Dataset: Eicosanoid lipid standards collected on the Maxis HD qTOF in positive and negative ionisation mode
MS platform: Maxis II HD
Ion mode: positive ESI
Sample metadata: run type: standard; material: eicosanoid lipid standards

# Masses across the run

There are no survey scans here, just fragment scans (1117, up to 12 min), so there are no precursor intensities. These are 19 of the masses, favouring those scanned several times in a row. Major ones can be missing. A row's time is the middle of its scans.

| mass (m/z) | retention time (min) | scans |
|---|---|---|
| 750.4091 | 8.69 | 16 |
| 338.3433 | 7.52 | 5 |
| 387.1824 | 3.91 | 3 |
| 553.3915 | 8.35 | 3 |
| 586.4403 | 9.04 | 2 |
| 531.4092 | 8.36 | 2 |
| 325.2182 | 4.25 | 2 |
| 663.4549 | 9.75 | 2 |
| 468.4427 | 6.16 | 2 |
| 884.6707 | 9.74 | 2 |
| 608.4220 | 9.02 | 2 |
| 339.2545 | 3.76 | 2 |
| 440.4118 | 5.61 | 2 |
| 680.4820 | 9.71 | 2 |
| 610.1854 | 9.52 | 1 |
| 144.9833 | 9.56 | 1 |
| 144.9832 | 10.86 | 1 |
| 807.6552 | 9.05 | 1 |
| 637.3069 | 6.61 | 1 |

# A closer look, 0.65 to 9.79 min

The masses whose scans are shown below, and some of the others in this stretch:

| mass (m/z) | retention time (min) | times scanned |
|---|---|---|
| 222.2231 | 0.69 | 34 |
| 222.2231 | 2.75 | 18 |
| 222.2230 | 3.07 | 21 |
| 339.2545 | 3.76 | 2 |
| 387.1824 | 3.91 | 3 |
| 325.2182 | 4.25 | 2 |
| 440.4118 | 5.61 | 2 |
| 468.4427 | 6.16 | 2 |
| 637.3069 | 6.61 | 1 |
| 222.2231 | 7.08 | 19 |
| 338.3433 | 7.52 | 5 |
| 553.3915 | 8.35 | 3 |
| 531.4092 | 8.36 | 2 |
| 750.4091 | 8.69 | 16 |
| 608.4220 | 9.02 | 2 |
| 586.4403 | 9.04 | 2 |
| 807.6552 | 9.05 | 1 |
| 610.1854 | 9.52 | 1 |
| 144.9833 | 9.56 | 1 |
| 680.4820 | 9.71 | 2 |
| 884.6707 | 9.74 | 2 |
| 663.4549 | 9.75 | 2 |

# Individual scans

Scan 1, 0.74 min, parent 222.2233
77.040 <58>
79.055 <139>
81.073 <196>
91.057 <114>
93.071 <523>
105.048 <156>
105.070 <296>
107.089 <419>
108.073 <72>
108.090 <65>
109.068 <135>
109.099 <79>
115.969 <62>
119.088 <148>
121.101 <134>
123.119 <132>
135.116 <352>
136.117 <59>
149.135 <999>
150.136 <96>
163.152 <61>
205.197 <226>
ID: Composition C15H28N+; not identified further. A better scan would help confirm this.
Peak formulas, by exact mass:
  77.040 = C6H5+
  79.055 = C6H7+
  93.071 = C7H9+
  105.070 = C8H9+
  121.101 = C9H13+
  123.119 = C9H15+ (loss of C6H13N)
  149.135 = C11H17+ (loss of C4H11N)
  205.197 = C15H25+ (loss of NH3)

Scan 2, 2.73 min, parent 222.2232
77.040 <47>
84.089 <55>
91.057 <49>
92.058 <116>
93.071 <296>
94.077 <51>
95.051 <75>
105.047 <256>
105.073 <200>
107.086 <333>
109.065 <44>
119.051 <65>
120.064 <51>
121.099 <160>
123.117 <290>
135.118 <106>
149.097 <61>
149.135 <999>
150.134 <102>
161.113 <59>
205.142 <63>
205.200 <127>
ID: Composition C15H28N+; not identified further. A better scan would help confirm this.
Peak formulas, by exact mass:
  77.040 = C6H5+
  93.071 = C7H9+
  107.086 = C8H11+
  123.117 = C9H15+ (loss of C6H13N)
  135.118 = C10H15+ (loss of C5H13N)
  149.135 = C11H17+ (loss of C4H11N)

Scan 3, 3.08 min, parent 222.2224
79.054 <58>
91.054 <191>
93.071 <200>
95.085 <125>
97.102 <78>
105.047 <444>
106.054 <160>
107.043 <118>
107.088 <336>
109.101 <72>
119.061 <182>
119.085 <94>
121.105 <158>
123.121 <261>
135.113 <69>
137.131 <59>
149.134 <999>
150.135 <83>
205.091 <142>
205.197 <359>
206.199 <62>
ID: Composition C15H28N+; not identified further. A better scan would help confirm this.
Peak formulas, by exact mass:
  79.054 = C6H7+
  91.054 = C7H7+
  93.071 = C7H9+
  95.085 = C7H11+
  97.102 = C7H13+
  109.101 = C8H13+
  119.085 = C9H11+
  149.134 = C11H17+ (loss of C4H11N)
  205.197 = C15H25+ (loss of NH3)

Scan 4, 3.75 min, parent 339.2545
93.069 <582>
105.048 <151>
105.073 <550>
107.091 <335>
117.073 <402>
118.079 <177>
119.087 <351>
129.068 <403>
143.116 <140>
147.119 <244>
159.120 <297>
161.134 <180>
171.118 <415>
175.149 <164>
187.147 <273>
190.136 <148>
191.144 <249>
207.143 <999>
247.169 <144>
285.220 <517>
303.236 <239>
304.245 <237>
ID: Composition C20H35O4+; not identified further. Some main peaks are unassigned, so the spectrum may be mixed.

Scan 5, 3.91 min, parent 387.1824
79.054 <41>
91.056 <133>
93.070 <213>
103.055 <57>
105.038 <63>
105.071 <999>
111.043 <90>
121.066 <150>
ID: C22H27O6+; most likely C22H26O6 as [M+H]+. No structure assigned.
Peak formulas, by exact mass:
  79.054 = C6H7+
  91.056 = C7H7+
  93.070 = C7H9+
  103.055 = C8H7+
  105.071 = C8H9+
  111.043 = C6H7O2+
  121.066 = C8H9O+
Chance of each structure for C22H26O6 [M+H]+:
  Cc1ccc(C2OC3COC(c4ccc(C)cc4)OC3C(C(O)CO)O2)cc1, p=0.51
  Cc1ccc(C2OCC(C3OC(c4ccc(C)cc4)OC3C(O)CO)O2)cc1, p=0.05
  Cc1ccc(C2OCC(C(O)C(O)C3COC(c4ccc(C)cc4)O3)O2)cc1, p=0.04
  other, p=0.40

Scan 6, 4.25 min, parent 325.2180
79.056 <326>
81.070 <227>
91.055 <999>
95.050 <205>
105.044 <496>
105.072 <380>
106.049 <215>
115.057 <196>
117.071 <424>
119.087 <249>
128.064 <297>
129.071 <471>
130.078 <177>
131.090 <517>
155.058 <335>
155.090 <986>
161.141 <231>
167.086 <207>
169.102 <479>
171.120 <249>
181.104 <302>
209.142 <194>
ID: Composition C22H29O2+; not identified further.
Peak formulas, by exact mass:
  79.056 = C6H7+
  81.070 = C6H9+
  91.055 = C7H7+
  95.050 = C6H7O+
  105.072 = C8H9+
  117.071 = C9H9+
  119.087 = C9H11+
  129.071 = C10H9+
  167.086 = C13H11+
  169.102 = C13H13+
  181.104 = C14H13+

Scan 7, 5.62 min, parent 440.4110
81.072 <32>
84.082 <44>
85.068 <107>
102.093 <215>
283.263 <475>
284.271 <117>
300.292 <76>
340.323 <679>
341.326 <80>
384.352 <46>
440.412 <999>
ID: C27H54NO3+; most likely C27H53NO3 as [M+H]+. No structure assigned.
Peak formulas, by exact mass:
  81.072 = C6H9+
  84.082 = C5H10N+
  102.093 = C5H12NO+
  283.263 = C18H35O2+
  300.292 = C18H38NO2+
  340.323 = C21H42NO2+
  384.352 = C23H46NO3+ (loss of C4H8)
  440.412 = C27H54NO3+ (precursor)
Chance of each structure for C27H53NO3 [M+H]+:
  CCCCCCCCCCCCCCCC(=O)OCCN1C(C)(C)CC(O)CC1(C)C (in silico), p=0.21
  other, p=0.79

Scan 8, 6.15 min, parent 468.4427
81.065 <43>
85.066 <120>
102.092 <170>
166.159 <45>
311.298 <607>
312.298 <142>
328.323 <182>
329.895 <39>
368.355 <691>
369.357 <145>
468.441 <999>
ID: [M+H]+ of C29H57NO3; a weak lead is CCCCCCCCCCCCCCCCCC(=O)OCCN1C(C)(C)CC(O)CC1(C)C or something close to it.
Peak formulas, by exact mass:
  85.066 = C5H9O+
  102.092 = C5H12NO+
  166.159 = C11H20N+
  311.298 = C20H39O2+
  328.323 = C20H42NO2+
  368.355 = C23H46NO2+
  468.441 = C29H58NO3+ (precursor)

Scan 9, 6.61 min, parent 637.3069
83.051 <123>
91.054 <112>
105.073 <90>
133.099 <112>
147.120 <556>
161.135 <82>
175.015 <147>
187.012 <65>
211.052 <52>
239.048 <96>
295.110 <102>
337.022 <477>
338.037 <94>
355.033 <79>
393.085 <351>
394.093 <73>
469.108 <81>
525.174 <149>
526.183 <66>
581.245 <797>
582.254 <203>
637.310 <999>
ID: Best ion formula, uncertain: C23H46N6NaO13+. Likely class: Organooxygen compounds.
Peak formulas, by exact mass:
  83.051 = C5H7O+
  91.054 = C7H7+
  161.135 = C12H17+
  355.033 = C6H12N4NaO12+
  581.245 = C19H38N6NaO13+ (loss of C4H8)
  637.310 = C23H46N6NaO13+ (precursor)

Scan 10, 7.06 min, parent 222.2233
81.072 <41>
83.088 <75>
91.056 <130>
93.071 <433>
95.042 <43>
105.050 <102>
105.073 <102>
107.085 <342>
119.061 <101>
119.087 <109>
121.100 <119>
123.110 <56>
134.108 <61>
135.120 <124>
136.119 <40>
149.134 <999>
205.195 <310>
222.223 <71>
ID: Composition C15H28N+; not identified further.
Peak formulas, by exact mass:
  91.056 = C7H7+
  93.071 = C7H9+
  107.085 = C8H11+
  119.087 = C9H11+
  149.134 = C11H17+ (loss of C4H11N)
  205.195 = C15H25+ (loss of NH3)
  222.223 = C15H28N+ (precursor)

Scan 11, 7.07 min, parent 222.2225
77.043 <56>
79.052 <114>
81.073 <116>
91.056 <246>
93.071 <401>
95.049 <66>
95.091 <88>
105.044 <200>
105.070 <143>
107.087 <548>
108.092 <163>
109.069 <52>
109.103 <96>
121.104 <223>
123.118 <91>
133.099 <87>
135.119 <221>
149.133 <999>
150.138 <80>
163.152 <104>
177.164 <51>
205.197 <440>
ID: Composition C15H28N+; not identified further.
Peak formulas, by exact mass:
  91.056 = C7H7+
  93.071 = C7H9+
  105.070 = C8H9+
  107.087 = C8H11+
  109.103 = C8H13+
  123.118 = C9H15+ (loss of C6H13N)
  135.119 = C10H15+ (loss of C5H13N)
  149.133 = C11H17+ (loss of C4H11N)
  177.164 = C13H21+ (loss of C2H7N)
  205.197 = C15H25+ (loss of NH3)

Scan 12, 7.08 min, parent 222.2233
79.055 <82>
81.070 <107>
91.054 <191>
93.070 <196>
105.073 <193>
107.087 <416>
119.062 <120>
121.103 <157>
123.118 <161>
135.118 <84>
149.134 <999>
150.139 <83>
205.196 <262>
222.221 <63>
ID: Composition C15H28N+; not identified further.
Peak formulas, by exact mass:
  79.055 = C6H7+
  81.070 = C6H9+
  91.054 = C7H7+
  93.070 = C7H9+
  107.087 = C8H11+
  121.103 = C9H13+
  123.118 = C9H15+ (loss of C6H13N)
  135.118 = C10H15+ (loss of C5H13N)
  149.134 = C11H17+ (loss of C4H11N)
  205.196 = C15H25+ (loss of NH3)
  222.221 = C15H28N+ (precursor)

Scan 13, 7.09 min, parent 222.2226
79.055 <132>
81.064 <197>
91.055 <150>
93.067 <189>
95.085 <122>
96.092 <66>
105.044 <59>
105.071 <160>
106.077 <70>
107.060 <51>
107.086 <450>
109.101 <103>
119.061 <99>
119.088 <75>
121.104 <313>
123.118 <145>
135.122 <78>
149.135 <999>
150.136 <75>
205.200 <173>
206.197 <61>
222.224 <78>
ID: Composition C15H28N+; not identified further.
Peak formulas, by exact mass:
  79.055 = C6H7+
  91.055 = C7H7+
  95.085 = C7H11+
  105.071 = C8H9+
  107.086 = C8H11+
  109.101 = C8H13+
  123.118 = C9H15+ (loss of C6H13N)
  149.135 = C11H17+ (loss of C4H11N)
  222.224 = C15H28N+ (precursor)

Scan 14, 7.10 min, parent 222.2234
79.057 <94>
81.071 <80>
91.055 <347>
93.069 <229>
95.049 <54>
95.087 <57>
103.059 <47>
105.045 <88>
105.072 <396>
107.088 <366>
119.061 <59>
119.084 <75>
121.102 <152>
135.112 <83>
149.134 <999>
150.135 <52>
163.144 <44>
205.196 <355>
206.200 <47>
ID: Composition C15H28N+; not identified further.
Peak formulas, by exact mass:
  81.071 = C6H9+
  91.055 = C7H7+
  95.087 = C7H11+
  105.072 = C8H9+
  121.102 = C9H13+
  149.134 = C11H17+ (loss of C4H11N)
  205.196 = C15H25+ (loss of NH3)

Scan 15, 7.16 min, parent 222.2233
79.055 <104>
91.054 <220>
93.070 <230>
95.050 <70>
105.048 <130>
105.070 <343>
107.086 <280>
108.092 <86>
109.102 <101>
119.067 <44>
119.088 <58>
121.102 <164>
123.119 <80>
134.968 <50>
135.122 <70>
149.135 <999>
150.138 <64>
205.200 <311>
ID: Composition C15H28N+; not identified further.
Peak formulas, by exact mass:
  79.055 = C6H7+
  91.054 = C7H7+
  93.070 = C7H9+
  105.070 = C8H9+
  107.086 = C8H11+
  109.102 = C8H13+
  119.088 = C9H11+
  121.102 = C9H13+
  123.119 = C9H15+ (loss of C6H13N)

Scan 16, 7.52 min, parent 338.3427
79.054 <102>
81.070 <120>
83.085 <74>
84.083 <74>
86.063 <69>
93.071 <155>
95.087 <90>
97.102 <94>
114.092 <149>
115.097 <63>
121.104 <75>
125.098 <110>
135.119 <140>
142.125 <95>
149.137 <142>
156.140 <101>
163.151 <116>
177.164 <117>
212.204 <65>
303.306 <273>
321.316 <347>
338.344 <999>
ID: A weak lead: FA 22:1 amide, C22H43NO, [M+H]+.
Peak formulas, by exact mass:
  79.054 = C6H7+
  81.070 = C6H9+
  83.085 = C6H11+
  84.083 = C5H10N+
  93.071 = C7H9+
  95.087 = C7H11+
  97.102 = C7H13+
  114.092 = C6H12NO+
  125.098 = C8H13O+
  135.119 = C10H15+
  142.125 = C8H16NO+
  156.140 = C9H18NO+
  177.164 = C13H21+
  212.204 = C13H26NO+
  303.306 = C22H39+ (loss of H2O + NH3)
  321.316 = C22H41O+ (loss of NH3)
  338.344 = C22H44NO+ (precursor)

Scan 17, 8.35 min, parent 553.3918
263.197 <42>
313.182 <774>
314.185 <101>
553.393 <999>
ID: C30H58NaO5S+; most likely C30H58O5S as [M+Na]+. No structure assigned.
Peak formulas, by exact mass:
  263.197 = C15H28NaO2+
  553.393 = C30H58NaO5S+ (precursor)
Chance of each structure for C30H58O5S [M+Na]+:
  Didodecyl 3,3'-sulphinylbispropionate, CCCCCCCCCCCCOC(=O)CC[S+]([O-])CCC(=O)OCCCCCCCCCCCC, p=0.37
  other, p=0.63

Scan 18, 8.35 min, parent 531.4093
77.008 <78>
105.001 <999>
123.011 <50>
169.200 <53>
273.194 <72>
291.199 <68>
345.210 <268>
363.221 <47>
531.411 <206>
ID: Elutes with scan 17, and the two masses fit one molecule, C30H58O5S, as [M+Na]+ there and [M+H]+ here. So this ion is probably C30H59O5S+.
Peak formulas, by exact mass:
  105.001 = C3H5O2S+
  123.011 = C3H7O3S+
  345.210 = C18H33O4S+
  363.221 = C18H35O5S+
  531.411 = C30H59O5S+ (precursor)
Chance of each structure for C30H58O5S [M+H]+:
  Didodecyl 3,3'-sulphinylbispropionate, CCCCCCCCCCCCOC(=O)CC[S+]([O-])CCC(=O)OCCCCCCCCCCCC, p=0.44
  CCCCCCCCCCCCOC(=O)CCSCCC(=O)OCCCCCCC(O)CCCCC, p=0.04
  CCCCCCCCCCCCOC(=O)CCSCC(O)C(=O)OCCCCCCCCCCCC, p=0.03
  CCCCCCCCCCCCOC(=O)CCSCCC(=O)OCCCCCCCCCCCCO (in silico), p=0.03
  other, p=0.46

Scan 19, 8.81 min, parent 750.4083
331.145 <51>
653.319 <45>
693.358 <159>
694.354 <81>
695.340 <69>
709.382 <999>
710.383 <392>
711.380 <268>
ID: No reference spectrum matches. Formula candidates: C39H60NO13+ 0.21.

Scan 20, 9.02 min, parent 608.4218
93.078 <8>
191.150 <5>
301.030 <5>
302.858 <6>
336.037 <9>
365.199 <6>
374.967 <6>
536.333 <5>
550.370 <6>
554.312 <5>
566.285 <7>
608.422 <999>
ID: Best ion formula, uncertain: C36H60NNaO3P+. Another ion of the same compound would help confirm this.

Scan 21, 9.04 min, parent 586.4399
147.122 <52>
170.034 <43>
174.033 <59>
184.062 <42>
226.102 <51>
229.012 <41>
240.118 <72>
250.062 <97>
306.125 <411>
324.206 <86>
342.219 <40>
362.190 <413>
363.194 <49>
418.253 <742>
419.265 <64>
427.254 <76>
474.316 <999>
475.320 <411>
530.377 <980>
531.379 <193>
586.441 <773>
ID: C36H61NO3P+; most likely C36H60NO3P as [M+H]+. No structure assigned.
Peak formulas, by exact mass:
  174.033 = C6H9NO3P+
  250.062 = C12H13NO3P+
  306.125 = C16H21NO3P+
  342.219 = C18H33NO3P+
  362.190 = C20H29NO3P+
  418.253 = C24H37NO3P+
  474.316 = C28H45NO3P+
  530.377 = C32H53NO3P+ (loss of C4H8)
  586.441 = C36H61NO3P+ (precursor)
Chance of each structure for C36H60NO3P [M+H]+:
  CCCCN(CCCC)P(=O)(Oc1ccc(C(C)(C)C)cc1C(C)(C)C)Oc1ccc(C(C)(C)C)cc1C(C)(C)C (in silico), p=0.11
  CC(C)(C)c1cc(C(C)(C)C)c(OP(N)(=O)Oc2c(C(C)(C)C)cc(C(C)(C)C)cc2C(C)(C)C)c(C(C)(C)C)c1 (in silico), p=0.03
  other, p=0.86

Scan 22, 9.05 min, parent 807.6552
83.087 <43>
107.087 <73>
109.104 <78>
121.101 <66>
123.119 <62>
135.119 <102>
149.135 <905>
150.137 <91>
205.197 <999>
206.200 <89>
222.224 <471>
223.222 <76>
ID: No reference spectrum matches. No formula scored well. Small ions: 149.135 C11H17+, 135.119 C10H15+, 123.119 C9H15+, 107.087 C8H11+.

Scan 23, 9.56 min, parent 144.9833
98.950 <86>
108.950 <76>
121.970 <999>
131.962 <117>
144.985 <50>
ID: Likely chromium adduct ion: CrC2H7NO3+. A better scan would help confirm this.

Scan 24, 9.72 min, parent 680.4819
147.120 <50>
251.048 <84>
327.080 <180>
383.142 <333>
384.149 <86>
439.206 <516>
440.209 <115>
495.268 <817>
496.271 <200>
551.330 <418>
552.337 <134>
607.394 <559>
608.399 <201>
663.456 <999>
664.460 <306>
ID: [M+NH4]+ of C42H63O4P, probably Tris(2,4-di-tert-butylphenyl)phosphate, CC(C)(C)c1ccc(OP(=O)(Oc2ccc(C(C)(C)C)cc2C(C)(C)C)Oc2ccc(C(C)(C)C)cc2C(C)(C)C)c(C(C)(C)C)c1.
Peak formulas, by exact mass:
  383.142 = C22H24O4P+
  439.206 = C26H32O4P+
  495.268 = C30H40O4P+
  551.330 = C34H48O4P+
  607.394 = C38H56O4P+ (loss of C4H11N)
  663.456 = C42H64O4P+ (loss of NH3)
Chance of each structure for C42H63O4P [M+NH4]+:
  Tris(2,4-di-tert-butylphenyl)phosphate, CC(C)(C)c1ccc(OP(=O)(Oc2ccc(C(C)(C)C)cc2C(C)(C)C)Oc2ccc(C(C)(C)C)cc2C(C)(C)C)c(C(C)(C)C)c1, p=0.85
  other, p=0.15

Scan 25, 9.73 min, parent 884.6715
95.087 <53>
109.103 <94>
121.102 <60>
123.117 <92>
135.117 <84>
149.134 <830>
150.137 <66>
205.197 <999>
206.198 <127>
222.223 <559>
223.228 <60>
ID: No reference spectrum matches. No formula scored well. Small ions: 149.134 C11H17+, 109.103 C8H13+, 95.087 C7H11+.

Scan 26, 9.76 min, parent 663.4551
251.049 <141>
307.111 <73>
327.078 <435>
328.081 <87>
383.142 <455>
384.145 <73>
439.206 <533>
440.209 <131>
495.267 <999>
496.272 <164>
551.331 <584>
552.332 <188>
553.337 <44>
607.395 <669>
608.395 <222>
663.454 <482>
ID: Elutes with scan 24, and together they fit one molecule, C42H63O4P, as [M+NH4]+ there and [M+H]+ here. Level 2: Tris(2,4-di-tert-butylphenyl)phosphate | C42H63O4P | [M+H]+ | CC(C)(C)c1ccc(OP(=O)(Oc2ccc(C(C)(C)C)cc2C(C)(C)C)Oc2ccc(C(C)(C)C)cc2C(C)(C)C)c(C(C)(C)C)c1 Stereochemistry is not determined.
Peak formulas, by exact mass:
  327.078 = C18H16O4P+
  383.142 = C22H24O4P+
  439.206 = C26H32O4P+
  495.267 = C30H40O4P+
  551.331 = C34H48O4P+
  607.395 = C38H56O4P+ (loss of C4H8)
  663.454 = C42H64O4P+ (precursor)

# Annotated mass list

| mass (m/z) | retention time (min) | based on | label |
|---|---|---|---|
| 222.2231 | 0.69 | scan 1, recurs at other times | probably C15H28N+ (perhaps background, or a peak's tail) |
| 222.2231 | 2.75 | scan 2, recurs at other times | probably C15H28N+ (perhaps background, or a peak's tail) |
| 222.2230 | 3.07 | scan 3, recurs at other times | probably C15H28N+ (perhaps background, or a peak's tail) |
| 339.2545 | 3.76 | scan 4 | probably C20H35O4+ (the spectrum may be mixed) |
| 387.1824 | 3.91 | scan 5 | probably C22H26O6 [M+H]+ |
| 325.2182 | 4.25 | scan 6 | C22H29O2+ |
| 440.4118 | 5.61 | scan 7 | probably C27H53NO3 [M+H]+ |
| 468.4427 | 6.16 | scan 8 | tentatively CCCCCCCCCCCCCCCCCC(=O)OCCN1C(C)(C)CC(O)CC1(C)C or an isomer, C29H57NO3 [M+H]+, usually a lab contaminant |
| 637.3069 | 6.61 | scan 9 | tentatively C23H46N6NaO13+ |
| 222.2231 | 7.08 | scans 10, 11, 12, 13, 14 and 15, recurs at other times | C15H28N+ (perhaps background, or a peak's tail) |
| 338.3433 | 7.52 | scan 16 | tentatively FA 22:1 amide, C22H43NO [M+H]+, usually a lab contaminant |
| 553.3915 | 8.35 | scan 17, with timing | probably [M+Na]+ of the molecule that gives 531.4092 (C30H58O5S) |
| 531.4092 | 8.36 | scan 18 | probably C30H58O5S [M+H]+ |
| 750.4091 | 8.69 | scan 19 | unassigned |
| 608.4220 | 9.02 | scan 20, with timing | probably [M+Na]+ of the molecule that gives 586.4403 (C36H60NO3P) |
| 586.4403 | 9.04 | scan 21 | probably C36H60NO3P [M+H]+ |
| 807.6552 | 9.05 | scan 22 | unassigned |
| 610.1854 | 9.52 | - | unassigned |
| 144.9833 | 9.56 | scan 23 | probably a chromium adduct ion |
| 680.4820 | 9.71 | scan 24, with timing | probably [M+NH4]+ of the molecule that gives 663.4549 (putatively Tris(2,4-di-tert-butylphenyl)phosphate), usually a lab contaminant |
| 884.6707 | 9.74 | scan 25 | unassigned |
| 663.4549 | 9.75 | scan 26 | putatively Tris(2,4-di-tert-butylphenyl)phosphate, C42H63O4P [M+H]+, usually a lab contaminant |

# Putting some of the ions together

- At 8.36 min, 2 masses probably come from one molecule, C30H58O5S: 531.4092 [M+H]+ and 553.3915 [M+Na]+.
- At 9.04 min, 2 masses probably come from one molecule, C36H60NO3P: 586.4403 [M+H]+ and 608.4220 [M+Na]+.
- At 9.75 min, 2 masses probably come from one molecule, putatively Tris(2,4-di-tert-butylphenyl)phosphate (C42H63O4P), usually a lab contaminant: 663.4549 [M+H]+ and 680.4820 [M+NH4]+.